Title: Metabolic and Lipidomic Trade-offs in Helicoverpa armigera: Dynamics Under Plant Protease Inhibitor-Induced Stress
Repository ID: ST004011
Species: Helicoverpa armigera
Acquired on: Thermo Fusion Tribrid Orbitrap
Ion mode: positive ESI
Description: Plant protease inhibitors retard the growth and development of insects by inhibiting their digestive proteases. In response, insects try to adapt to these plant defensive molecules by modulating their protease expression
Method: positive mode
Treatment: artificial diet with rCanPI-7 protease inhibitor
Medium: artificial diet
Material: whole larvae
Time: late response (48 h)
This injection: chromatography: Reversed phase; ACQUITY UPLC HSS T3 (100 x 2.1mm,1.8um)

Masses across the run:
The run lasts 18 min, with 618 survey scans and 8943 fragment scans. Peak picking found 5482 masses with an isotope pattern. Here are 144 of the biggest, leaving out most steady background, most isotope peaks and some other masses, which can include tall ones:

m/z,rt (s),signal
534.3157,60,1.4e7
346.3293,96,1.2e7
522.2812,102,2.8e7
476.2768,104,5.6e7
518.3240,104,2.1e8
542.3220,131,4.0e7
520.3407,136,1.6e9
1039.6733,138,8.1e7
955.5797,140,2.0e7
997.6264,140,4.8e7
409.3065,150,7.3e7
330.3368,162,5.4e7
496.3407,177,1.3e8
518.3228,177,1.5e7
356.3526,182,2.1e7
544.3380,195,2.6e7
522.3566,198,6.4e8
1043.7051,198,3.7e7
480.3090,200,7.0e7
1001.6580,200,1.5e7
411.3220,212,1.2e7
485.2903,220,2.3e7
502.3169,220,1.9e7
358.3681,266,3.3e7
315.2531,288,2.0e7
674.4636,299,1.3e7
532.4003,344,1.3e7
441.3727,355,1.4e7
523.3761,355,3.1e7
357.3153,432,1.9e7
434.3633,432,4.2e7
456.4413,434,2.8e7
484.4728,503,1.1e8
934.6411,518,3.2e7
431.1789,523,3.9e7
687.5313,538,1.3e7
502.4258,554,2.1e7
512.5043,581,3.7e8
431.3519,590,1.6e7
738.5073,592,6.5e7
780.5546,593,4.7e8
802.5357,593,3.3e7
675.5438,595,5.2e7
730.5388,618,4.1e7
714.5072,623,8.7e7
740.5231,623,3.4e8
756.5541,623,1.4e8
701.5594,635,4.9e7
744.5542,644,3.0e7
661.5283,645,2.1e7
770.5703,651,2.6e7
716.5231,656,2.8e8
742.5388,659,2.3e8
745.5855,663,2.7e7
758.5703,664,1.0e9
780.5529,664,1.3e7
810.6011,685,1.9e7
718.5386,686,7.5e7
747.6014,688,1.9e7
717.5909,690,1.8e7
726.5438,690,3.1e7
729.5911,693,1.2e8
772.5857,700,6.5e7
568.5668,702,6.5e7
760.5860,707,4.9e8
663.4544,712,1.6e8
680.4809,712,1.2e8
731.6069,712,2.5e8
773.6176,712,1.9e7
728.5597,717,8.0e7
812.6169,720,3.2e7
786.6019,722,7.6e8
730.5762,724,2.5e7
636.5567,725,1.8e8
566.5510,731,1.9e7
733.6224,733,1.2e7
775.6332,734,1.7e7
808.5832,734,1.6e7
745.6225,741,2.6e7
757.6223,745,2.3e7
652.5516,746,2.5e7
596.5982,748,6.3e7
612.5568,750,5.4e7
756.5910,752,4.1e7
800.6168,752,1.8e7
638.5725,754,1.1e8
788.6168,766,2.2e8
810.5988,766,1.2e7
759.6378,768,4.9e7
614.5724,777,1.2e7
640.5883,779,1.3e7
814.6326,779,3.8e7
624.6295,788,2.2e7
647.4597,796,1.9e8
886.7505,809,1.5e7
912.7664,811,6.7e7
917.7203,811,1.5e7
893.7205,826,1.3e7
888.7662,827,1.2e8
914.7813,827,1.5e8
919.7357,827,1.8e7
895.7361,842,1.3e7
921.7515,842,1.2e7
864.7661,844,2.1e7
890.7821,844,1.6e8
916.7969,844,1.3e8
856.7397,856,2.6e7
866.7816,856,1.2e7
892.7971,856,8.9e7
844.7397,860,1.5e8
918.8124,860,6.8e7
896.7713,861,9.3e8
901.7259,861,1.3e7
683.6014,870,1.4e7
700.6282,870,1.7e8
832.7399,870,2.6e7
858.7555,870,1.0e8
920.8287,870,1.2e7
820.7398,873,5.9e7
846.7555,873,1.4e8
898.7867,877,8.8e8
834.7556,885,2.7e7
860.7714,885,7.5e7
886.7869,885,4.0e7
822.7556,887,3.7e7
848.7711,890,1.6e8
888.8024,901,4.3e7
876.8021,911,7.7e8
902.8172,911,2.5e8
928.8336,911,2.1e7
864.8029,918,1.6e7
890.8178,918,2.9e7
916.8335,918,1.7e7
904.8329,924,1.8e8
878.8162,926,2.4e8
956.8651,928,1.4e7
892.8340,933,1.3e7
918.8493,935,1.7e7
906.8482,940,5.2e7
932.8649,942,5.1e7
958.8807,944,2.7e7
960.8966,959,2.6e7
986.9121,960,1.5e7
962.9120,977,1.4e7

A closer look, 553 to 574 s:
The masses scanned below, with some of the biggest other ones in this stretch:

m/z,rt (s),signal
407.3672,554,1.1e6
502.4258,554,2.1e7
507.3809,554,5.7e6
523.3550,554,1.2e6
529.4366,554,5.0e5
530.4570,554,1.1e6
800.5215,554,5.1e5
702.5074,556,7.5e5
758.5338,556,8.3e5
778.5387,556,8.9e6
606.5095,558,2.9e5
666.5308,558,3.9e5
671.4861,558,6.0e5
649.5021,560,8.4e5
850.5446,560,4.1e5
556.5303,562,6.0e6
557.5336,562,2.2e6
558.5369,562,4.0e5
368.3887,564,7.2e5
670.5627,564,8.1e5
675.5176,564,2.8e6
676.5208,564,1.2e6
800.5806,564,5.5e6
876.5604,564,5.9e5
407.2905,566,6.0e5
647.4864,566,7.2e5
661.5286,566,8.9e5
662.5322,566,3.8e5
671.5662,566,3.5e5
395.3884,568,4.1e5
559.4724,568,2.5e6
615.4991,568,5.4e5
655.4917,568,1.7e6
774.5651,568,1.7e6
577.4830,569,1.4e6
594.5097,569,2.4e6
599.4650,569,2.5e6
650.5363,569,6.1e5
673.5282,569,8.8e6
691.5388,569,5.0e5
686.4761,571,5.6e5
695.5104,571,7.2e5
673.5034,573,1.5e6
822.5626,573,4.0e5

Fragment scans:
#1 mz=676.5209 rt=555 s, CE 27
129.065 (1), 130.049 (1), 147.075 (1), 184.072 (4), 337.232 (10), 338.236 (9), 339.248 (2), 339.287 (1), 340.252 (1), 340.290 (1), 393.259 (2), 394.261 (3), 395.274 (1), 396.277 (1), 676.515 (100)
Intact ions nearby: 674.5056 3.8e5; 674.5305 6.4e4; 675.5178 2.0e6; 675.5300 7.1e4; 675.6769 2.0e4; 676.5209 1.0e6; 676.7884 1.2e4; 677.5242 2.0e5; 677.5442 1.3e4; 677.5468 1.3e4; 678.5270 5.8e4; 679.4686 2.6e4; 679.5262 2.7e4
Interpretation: Low-mass fragments fit 147.075 C5H11N2O3+, 130.049 C5H8NO3+, 129.065 C5H9N2O2+. No formula scored well. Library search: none.

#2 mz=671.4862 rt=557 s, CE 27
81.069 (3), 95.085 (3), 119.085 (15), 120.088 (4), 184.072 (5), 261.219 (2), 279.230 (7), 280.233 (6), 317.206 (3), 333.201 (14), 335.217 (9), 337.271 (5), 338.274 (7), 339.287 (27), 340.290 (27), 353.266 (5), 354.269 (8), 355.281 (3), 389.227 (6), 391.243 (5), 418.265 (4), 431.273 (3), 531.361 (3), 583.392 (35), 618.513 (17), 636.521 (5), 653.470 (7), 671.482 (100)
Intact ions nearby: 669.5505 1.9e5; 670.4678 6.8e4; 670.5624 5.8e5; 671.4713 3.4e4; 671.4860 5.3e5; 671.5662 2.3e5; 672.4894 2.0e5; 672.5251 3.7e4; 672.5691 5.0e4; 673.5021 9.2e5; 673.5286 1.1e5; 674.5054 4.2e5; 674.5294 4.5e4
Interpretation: Tentative composition C39H68NaO7+.
Fragment ions:
m/z 81.069 C6H9+
m/z 95.085 C7H11+
m/z 119.085 C9H11+
m/z 261.219 C18H29O+
m/z 279.230 C18H31O2+
m/z 317.206 C18H30NaO3+
m/z 333.201 C18H30NaO4+
m/z 335.217 C18H32NaO4+
m/z 337.271 C21H37O3+
m/z 339.287 C21H39O3+
m/z 353.266 C21H37O4+
m/z 355.281 C21H39O4+
m/z 389.227 C21H34NaO5+
m/z 391.243 C21H36NaO5+
m/z 418.265 C23H39NaO5+•
m/z 431.273 C24H40NaO5+
m/z 531.361 C30H52NaO6+ (C9H16O lost)
m/z 583.392 C34H56NaO6+ (C5H12O lost)
m/z 653.470 C39H66NaO6+ (H2O lost)
m/z 671.482 C39H68NaO7+ (precursor)

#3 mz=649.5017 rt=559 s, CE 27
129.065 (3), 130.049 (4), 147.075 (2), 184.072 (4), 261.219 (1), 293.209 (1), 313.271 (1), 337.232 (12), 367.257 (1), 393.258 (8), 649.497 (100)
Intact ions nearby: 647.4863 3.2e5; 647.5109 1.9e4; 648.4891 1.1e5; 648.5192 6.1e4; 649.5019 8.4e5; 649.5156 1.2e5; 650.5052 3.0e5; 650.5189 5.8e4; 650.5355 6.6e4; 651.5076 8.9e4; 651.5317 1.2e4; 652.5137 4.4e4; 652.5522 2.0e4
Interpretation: Comes out with scan 2, and the two masses fit one molecule, C39H68O7, as [M+Na]+ there and [M+H]+ here. Going by this scan only: Low-mass fragments fit 147.075 C5H11N2O3+, 130.049 C5H8NO3+, 129.065 C5H9N2O2+. No formula scored well. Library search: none.

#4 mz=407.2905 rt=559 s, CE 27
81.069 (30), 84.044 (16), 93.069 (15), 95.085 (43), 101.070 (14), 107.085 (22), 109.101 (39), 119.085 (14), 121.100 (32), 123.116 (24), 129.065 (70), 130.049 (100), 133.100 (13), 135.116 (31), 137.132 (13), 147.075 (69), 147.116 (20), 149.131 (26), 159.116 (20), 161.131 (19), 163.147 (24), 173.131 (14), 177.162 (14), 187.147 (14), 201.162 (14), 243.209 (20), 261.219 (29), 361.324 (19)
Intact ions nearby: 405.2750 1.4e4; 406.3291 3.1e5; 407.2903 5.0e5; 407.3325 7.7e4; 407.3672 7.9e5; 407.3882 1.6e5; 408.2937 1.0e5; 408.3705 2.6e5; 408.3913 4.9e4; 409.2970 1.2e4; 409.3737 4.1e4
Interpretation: [M+H]+ of C23H38N2O4. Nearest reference: FA 18:3 amide of glutamine; the fit is partial. The chain is known only by its carbons and double bonds.
Fragment ions:
m/z 81.069 C6H9+
m/z 84.044 C4H6NO+
m/z 93.069 C7H9+
m/z 95.085 C7H11+
m/z 101.070 C4H9N2O+
m/z 107.085 C8H11+
m/z 109.101 C8H13+
m/z 119.085 C9H11+
m/z 121.100 C9H13+
m/z 123.116 C9H15+
m/z 129.065 C5H9N2O2+
m/z 130.049 C5H8NO3+
m/z 133.100 C10H13+
m/z 135.116 C10H15+
m/z 147.075 C5H11N2O3+
m/z 147.116 C11H15+
m/z 149.131 C11H17+
m/z 159.116 C12H15+
m/z 163.147 C12H19+
m/z 173.131 C13H17+
m/z 177.162 C13H21+
m/z 187.147 C14H19+
m/z 243.209 C18H27+ (C5H12N2O4 lost)
m/z 261.219 C18H29O+ (C5H10N2O3 lost)

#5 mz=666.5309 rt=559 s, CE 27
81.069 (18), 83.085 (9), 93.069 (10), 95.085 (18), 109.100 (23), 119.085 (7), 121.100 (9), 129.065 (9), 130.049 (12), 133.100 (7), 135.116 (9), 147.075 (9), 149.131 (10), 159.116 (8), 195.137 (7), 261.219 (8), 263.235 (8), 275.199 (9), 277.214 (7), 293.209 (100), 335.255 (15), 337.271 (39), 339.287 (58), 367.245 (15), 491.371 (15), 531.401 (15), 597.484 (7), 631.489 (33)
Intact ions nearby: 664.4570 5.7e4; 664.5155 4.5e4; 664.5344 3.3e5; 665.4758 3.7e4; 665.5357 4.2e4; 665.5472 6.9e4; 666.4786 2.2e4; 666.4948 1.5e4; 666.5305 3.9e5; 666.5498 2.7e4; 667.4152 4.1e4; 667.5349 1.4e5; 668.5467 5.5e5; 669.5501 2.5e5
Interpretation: Appears at about the same time as scan 2, and the two masses fit one molecule, C39H68O7, as [M+Na]+ there and [M+NH4]+ here. The ion is then C39H72NO7+.
Fragment ions:
m/z 81.069 C6H9+
m/z 83.085 C6H11+
m/z 93.069 C7H9+
m/z 95.085 C7H11+
m/z 109.100 C8H13+
m/z 119.085 C9H11+
m/z 121.100 C9H13+
m/z 133.100 C10H13+
m/z 135.116 C10H15+
m/z 149.131 C11H17+
m/z 159.116 C12H15+
m/z 195.137 C12H19O2+
m/z 261.219 C18H29O+
m/z 263.235 C18H31O+
m/z 275.199 C18H27O2+
m/z 277.214 C18H29O2+
m/z 293.209 C18H29O3+
m/z 335.255 C21H35O3+
m/z 337.271 C21H37O3+
m/z 339.287 C21H39O3+
m/z 367.245 C21H35O5+
m/z 491.371 C30H51O5+ (C9H21NO2 lost)
m/z 631.489 C39H67O6+ (H2O + NH3 lost)

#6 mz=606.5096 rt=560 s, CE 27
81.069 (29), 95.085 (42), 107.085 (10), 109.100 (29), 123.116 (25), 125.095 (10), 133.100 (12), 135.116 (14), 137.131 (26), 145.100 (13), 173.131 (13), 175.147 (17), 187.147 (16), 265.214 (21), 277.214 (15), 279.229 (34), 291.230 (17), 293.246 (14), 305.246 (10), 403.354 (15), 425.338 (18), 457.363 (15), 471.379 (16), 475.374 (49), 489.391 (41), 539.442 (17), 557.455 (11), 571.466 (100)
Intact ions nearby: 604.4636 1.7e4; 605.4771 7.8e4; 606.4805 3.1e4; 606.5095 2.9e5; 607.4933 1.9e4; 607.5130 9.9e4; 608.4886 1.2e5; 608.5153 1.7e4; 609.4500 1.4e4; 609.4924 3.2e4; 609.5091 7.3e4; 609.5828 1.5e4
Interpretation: Tentative composition C37H68NO5+. This ion alone may not settle the call.
Fragment ions:
m/z 81.069 C6H9+
m/z 95.085 C7H11+
m/z 107.085 C8H11+
m/z 109.100 C8H13+
m/z 123.116 C9H15+
m/z 125.095 C8H13O+
m/z 133.100 C10H13+
m/z 135.116 C10H15+
m/z 137.131 C10H17+
m/z 145.100 C11H13+
m/z 173.131 C13H17+
m/z 175.147 C13H19+
m/z 187.147 C14H19+
m/z 265.214 C17H29O2+
m/z 277.214 C18H29O2+
m/z 279.229 C18H31O2+
m/z 291.230 C19H31O2+
m/z 293.246 C19H33O2+
m/z 305.246 C20H33O2+
m/z 403.354 C27H47O2+
m/z 475.374 C30H51O4+ (C7H17NO lost)
m/z 489.391 C31H53O4+ (C6H15NO lost)
m/z 539.442 C36H59O3+
m/z 557.455 C36H61O4+
m/z 571.466 C37H63O4+ (H2O + NH3 lost)

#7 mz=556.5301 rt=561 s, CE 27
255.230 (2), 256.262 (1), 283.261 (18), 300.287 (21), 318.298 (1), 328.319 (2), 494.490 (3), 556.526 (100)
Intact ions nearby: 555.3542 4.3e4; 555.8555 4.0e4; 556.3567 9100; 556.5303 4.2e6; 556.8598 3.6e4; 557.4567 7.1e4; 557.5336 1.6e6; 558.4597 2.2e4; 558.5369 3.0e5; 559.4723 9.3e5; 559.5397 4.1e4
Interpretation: Tentative composition C34H70NO4+. Likely class: Fatty Acyls.
Fragment ions:
m/z 255.230 C16H31O2+
m/z 256.262 C16H34NO+
m/z 283.261 C18H35O2+
m/z 300.287 C18H38NO2+
m/z 328.319 C20H42NO2+
m/z 494.490 C32H64NO2+ (C2H6O2 lost)
m/z 556.526 C34H70NO4+ (precursor)

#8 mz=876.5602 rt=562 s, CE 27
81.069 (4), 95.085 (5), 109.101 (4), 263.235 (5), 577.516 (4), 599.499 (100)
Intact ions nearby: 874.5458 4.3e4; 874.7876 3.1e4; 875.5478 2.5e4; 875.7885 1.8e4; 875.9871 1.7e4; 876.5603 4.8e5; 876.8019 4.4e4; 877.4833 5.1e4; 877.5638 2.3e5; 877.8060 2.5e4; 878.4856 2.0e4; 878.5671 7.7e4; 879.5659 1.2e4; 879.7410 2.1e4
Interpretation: [M+NH4]+ of PI 36:4, C45H79O13P (rule-based lipid annotation).
Fragment ions:
m/z 95.085 C7H11+
m/z 109.101 C8H13+
m/z 263.235 C18H31O+
m/z 577.516 C37H69O4+
m/z 599.499 C39H67O4+

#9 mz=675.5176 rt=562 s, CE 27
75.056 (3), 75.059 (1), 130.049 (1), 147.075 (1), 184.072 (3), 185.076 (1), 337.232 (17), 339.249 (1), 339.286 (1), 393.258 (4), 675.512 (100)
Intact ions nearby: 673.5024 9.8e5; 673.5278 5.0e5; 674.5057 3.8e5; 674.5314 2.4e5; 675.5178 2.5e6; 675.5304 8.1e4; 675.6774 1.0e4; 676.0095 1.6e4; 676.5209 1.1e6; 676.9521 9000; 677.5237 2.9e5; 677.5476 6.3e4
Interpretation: Tentative composition C39H72NaO7+.
Fragment ions:
m/z 337.232 C18H34NaO4+
m/z 339.249 C18H36NaO4+
m/z 339.286 C21H39O3+
m/z 393.258 C21H38NaO5+
m/z 675.512 C39H72NaO7+ (precursor)

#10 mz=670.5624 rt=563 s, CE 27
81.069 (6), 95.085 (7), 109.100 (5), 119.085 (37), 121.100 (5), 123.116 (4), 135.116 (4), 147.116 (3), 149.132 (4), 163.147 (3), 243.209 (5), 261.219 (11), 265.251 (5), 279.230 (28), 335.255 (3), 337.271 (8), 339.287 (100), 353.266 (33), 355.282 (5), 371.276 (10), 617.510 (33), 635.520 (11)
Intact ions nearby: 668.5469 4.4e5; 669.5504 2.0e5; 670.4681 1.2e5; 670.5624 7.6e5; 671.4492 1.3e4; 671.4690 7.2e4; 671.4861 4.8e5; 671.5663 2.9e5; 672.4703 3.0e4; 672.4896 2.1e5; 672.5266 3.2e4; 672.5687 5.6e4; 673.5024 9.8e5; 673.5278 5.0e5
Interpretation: Ion formula C39H76NO7+; adduct and structure open.
Fragment ions:
m/z 81.069 C6H9+
m/z 95.085 C7H11+
m/z 109.100 C8H13+
m/z 119.085 C9H11+
m/z 121.100 C9H13+
m/z 123.116 C9H15+
m/z 135.116 C10H15+
m/z 243.209 C18H27+
m/z 261.219 C18H29O+
m/z 265.251 C18H33O+
m/z 279.230 C18H31O2+
m/z 337.271 C21H37O3+
m/z 339.287 C21H39O3+
m/z 353.266 C21H37O4+
m/z 355.282 C21H39O4+
m/z 371.276 C21H39O5+
m/z 617.510 C39H69O5+ (2 H2O + NH3 lost)
m/z 635.520 C39H71O6+ (H2O + NH3 lost)

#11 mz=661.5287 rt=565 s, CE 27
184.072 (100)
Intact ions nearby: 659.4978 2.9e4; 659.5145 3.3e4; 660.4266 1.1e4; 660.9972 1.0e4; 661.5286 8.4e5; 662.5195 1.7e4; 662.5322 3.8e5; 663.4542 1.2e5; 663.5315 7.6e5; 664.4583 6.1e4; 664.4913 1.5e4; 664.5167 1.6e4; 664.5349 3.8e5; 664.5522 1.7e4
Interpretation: C36H74N2O6P+; most likely C36H73N2O6P as [M+H]+. No structure assigned.
Fragment ions:
m/z 184.072 C5H15NO4P+

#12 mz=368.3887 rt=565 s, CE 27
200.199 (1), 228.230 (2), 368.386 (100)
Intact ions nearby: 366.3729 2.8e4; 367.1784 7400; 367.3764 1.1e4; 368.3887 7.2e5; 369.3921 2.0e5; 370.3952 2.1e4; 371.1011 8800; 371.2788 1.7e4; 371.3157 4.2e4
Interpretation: C24H50NO+; most likely C24H49NO as [M+H]+. No structure assigned.
Fragment ions:
m/z 200.199 C12H26NO+ (C12H24 lost)
m/z 228.230 C14H30NO+ (C10H20 lost)
m/z 368.386 C24H50NO+ (precursor)

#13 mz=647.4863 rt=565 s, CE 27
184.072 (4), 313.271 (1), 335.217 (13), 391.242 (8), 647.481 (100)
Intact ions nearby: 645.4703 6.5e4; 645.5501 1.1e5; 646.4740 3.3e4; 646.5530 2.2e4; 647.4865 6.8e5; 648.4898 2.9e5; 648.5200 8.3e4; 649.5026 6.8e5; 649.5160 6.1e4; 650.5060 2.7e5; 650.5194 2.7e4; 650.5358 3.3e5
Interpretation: C37H68NaO7+; most likely C37H68O7 as [M+Na]+. No structure assigned. Likely class: Glycerolipids. This scan alone may not settle the call.
Fragment ions:
m/z 313.271 C19H37O3+
m/z 335.217 C18H32NaO4+
m/z 391.242 C21H36NaO5+
m/z 647.481 C37H68NaO7+ (precursor)

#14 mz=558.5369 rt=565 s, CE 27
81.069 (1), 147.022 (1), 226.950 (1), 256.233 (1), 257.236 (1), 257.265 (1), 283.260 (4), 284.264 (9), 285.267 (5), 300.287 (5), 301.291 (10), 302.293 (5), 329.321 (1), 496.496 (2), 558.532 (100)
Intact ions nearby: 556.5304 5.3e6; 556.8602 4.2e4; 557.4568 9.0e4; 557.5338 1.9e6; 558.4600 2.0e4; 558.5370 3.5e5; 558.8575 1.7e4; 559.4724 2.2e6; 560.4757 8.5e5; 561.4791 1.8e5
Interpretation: Tentative composition C34H70NO4+. What was isolated is the M+2 isotope of that ion.

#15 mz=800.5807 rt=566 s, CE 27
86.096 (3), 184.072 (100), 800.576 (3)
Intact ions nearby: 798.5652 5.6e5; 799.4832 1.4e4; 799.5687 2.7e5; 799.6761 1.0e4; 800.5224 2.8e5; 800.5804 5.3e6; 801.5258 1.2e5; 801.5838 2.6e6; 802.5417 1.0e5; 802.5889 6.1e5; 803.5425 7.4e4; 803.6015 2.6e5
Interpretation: Tentatively the lipid PC 36:3;O (C44H82NO9P, [M+H]+).
Fragment ions:
m/z 184.072 C5H15NO4P+
m/z 800.576 C44H83NO9P+ (precursor)

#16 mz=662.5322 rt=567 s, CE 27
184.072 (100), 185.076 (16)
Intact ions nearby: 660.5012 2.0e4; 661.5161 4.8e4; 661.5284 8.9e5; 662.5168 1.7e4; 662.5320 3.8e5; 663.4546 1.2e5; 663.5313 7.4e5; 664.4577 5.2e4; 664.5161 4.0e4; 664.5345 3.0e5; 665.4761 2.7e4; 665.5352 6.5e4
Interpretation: [M+H]+ of SM 31:1;O2, C36H73N2O6P. What was isolated is the M+1 isotope of that ion.

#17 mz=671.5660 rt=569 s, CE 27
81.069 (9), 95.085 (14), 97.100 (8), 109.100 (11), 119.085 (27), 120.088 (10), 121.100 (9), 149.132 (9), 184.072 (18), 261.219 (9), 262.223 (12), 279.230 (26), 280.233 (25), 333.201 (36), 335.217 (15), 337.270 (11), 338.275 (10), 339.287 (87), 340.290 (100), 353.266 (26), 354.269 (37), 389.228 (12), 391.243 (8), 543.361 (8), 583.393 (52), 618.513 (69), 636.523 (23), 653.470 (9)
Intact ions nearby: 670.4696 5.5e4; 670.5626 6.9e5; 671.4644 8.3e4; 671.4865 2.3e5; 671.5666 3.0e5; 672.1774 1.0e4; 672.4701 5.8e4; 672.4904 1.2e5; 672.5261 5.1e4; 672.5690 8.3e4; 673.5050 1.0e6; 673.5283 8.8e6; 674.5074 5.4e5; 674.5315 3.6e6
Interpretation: Ion formula C39H76NO7+; adduct and structure open. What was isolated is the M+1 isotope of that ion. The spectrum may be mixed.

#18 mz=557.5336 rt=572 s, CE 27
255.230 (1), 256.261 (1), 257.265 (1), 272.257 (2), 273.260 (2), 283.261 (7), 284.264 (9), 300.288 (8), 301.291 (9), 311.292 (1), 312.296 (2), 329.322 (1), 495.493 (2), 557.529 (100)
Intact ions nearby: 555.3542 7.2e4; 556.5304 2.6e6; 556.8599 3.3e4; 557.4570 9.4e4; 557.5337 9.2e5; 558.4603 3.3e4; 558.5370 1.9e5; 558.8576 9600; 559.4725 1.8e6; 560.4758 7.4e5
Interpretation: Tentative composition C34H70NO4+. What was isolated is the M+1 isotope of that ion.

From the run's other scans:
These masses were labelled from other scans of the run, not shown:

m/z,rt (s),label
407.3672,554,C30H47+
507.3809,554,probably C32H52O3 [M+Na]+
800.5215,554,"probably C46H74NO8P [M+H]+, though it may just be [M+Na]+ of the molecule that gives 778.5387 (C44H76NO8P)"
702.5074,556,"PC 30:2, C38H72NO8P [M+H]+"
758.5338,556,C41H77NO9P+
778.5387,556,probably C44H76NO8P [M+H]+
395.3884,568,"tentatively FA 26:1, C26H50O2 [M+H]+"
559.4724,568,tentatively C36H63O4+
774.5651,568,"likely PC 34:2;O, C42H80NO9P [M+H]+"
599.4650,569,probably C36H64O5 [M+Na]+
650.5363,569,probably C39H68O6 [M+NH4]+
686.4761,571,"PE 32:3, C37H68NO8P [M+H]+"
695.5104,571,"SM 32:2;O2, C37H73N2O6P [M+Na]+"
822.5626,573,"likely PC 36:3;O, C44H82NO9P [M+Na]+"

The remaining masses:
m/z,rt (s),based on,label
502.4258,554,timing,probably [M+NH4]+ of the molecule that gives 507.3809 (C32H52O3)
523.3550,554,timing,probably [M+K]+ of the molecule that gives 507.3809 (C32H52O3)
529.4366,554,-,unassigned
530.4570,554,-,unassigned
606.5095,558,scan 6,tentatively C37H68NO5+
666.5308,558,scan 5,probably C39H68O7 [M+NH4]+
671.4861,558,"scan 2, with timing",probably [M+Na]+ of the molecule that gives 666.5308 (C39H68O7)
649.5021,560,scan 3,unassigned
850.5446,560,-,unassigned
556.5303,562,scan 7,tentatively C34H70NO4+
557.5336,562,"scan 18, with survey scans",probably an isotope peak of 556.5303
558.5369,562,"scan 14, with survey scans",probably an isotope peak of 556.5303
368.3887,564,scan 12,probably C24H49NO [M+H]+
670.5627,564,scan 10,C39H76NO7+
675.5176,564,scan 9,tentatively C39H72NaO7+
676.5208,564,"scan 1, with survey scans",probably an isotope peak of 675.5176
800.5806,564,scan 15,"tentatively PC 36:3;O, C44H82NO9P [M+H]+"
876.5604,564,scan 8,"PI 36:4, C45H79O13P [M+NH4]+"
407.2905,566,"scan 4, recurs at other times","tentatively FA 18:3 amide of glutamine or an isomer, C23H38N2O4 [M+H]+ (perhaps background, or a peak's tail)"
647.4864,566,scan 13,probably C37H68O7 [M+Na]+
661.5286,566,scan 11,probably C36H73N2O6P [M+H]+
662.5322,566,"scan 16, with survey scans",probably an isotope peak of 661.5286
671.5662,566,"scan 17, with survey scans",probably an isotope peak of 670.5627
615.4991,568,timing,probably [M+H-H2O]+ of the molecule that gives 650.5363 (C39H68O6)
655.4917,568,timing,probably [M+Na]+ of the molecule that gives 650.5363 (C39H68O6)
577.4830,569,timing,probably [M+H]+ of the molecule that gives 599.4650 (C36H64O5)
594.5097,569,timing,probably [M+NH4]+ of the molecule that gives 599.4650 (C36H64O5)
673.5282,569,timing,probably [M+H]+ of the molecule that gives 695.5104 (SM 32:2;O2)
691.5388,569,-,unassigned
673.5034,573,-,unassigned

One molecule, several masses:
- At 554 s, 3 masses probably come from one molecule, C32H52O3: 507.3809 [M+Na]+, 502.4258 [M+NH4]+ and 523.3550 [M+K]+.
- At 558 s, 2 masses probably come from one molecule, C39H68O7: 666.5308 [M+NH4]+ and 671.4861 [M+Na]+.
- At 569 s, 3 masses probably come from one molecule, C36H64O5: 599.4650 [M+Na]+, 577.4830 [M+H]+ and 594.5097 [M+NH4]+.
- At 569 s, 3 masses probably come from one molecule, C39H68O6: 650.5363 [M+NH4]+, 655.4917 [M+Na]+ and 615.4991 [M+H-H2O]+.
- At 571 s, 2 masses probably come from one molecule, SM 32:2;O2 (C37H73N2O6P): 695.5104 [M+Na]+ and 673.5282 [M+H]+.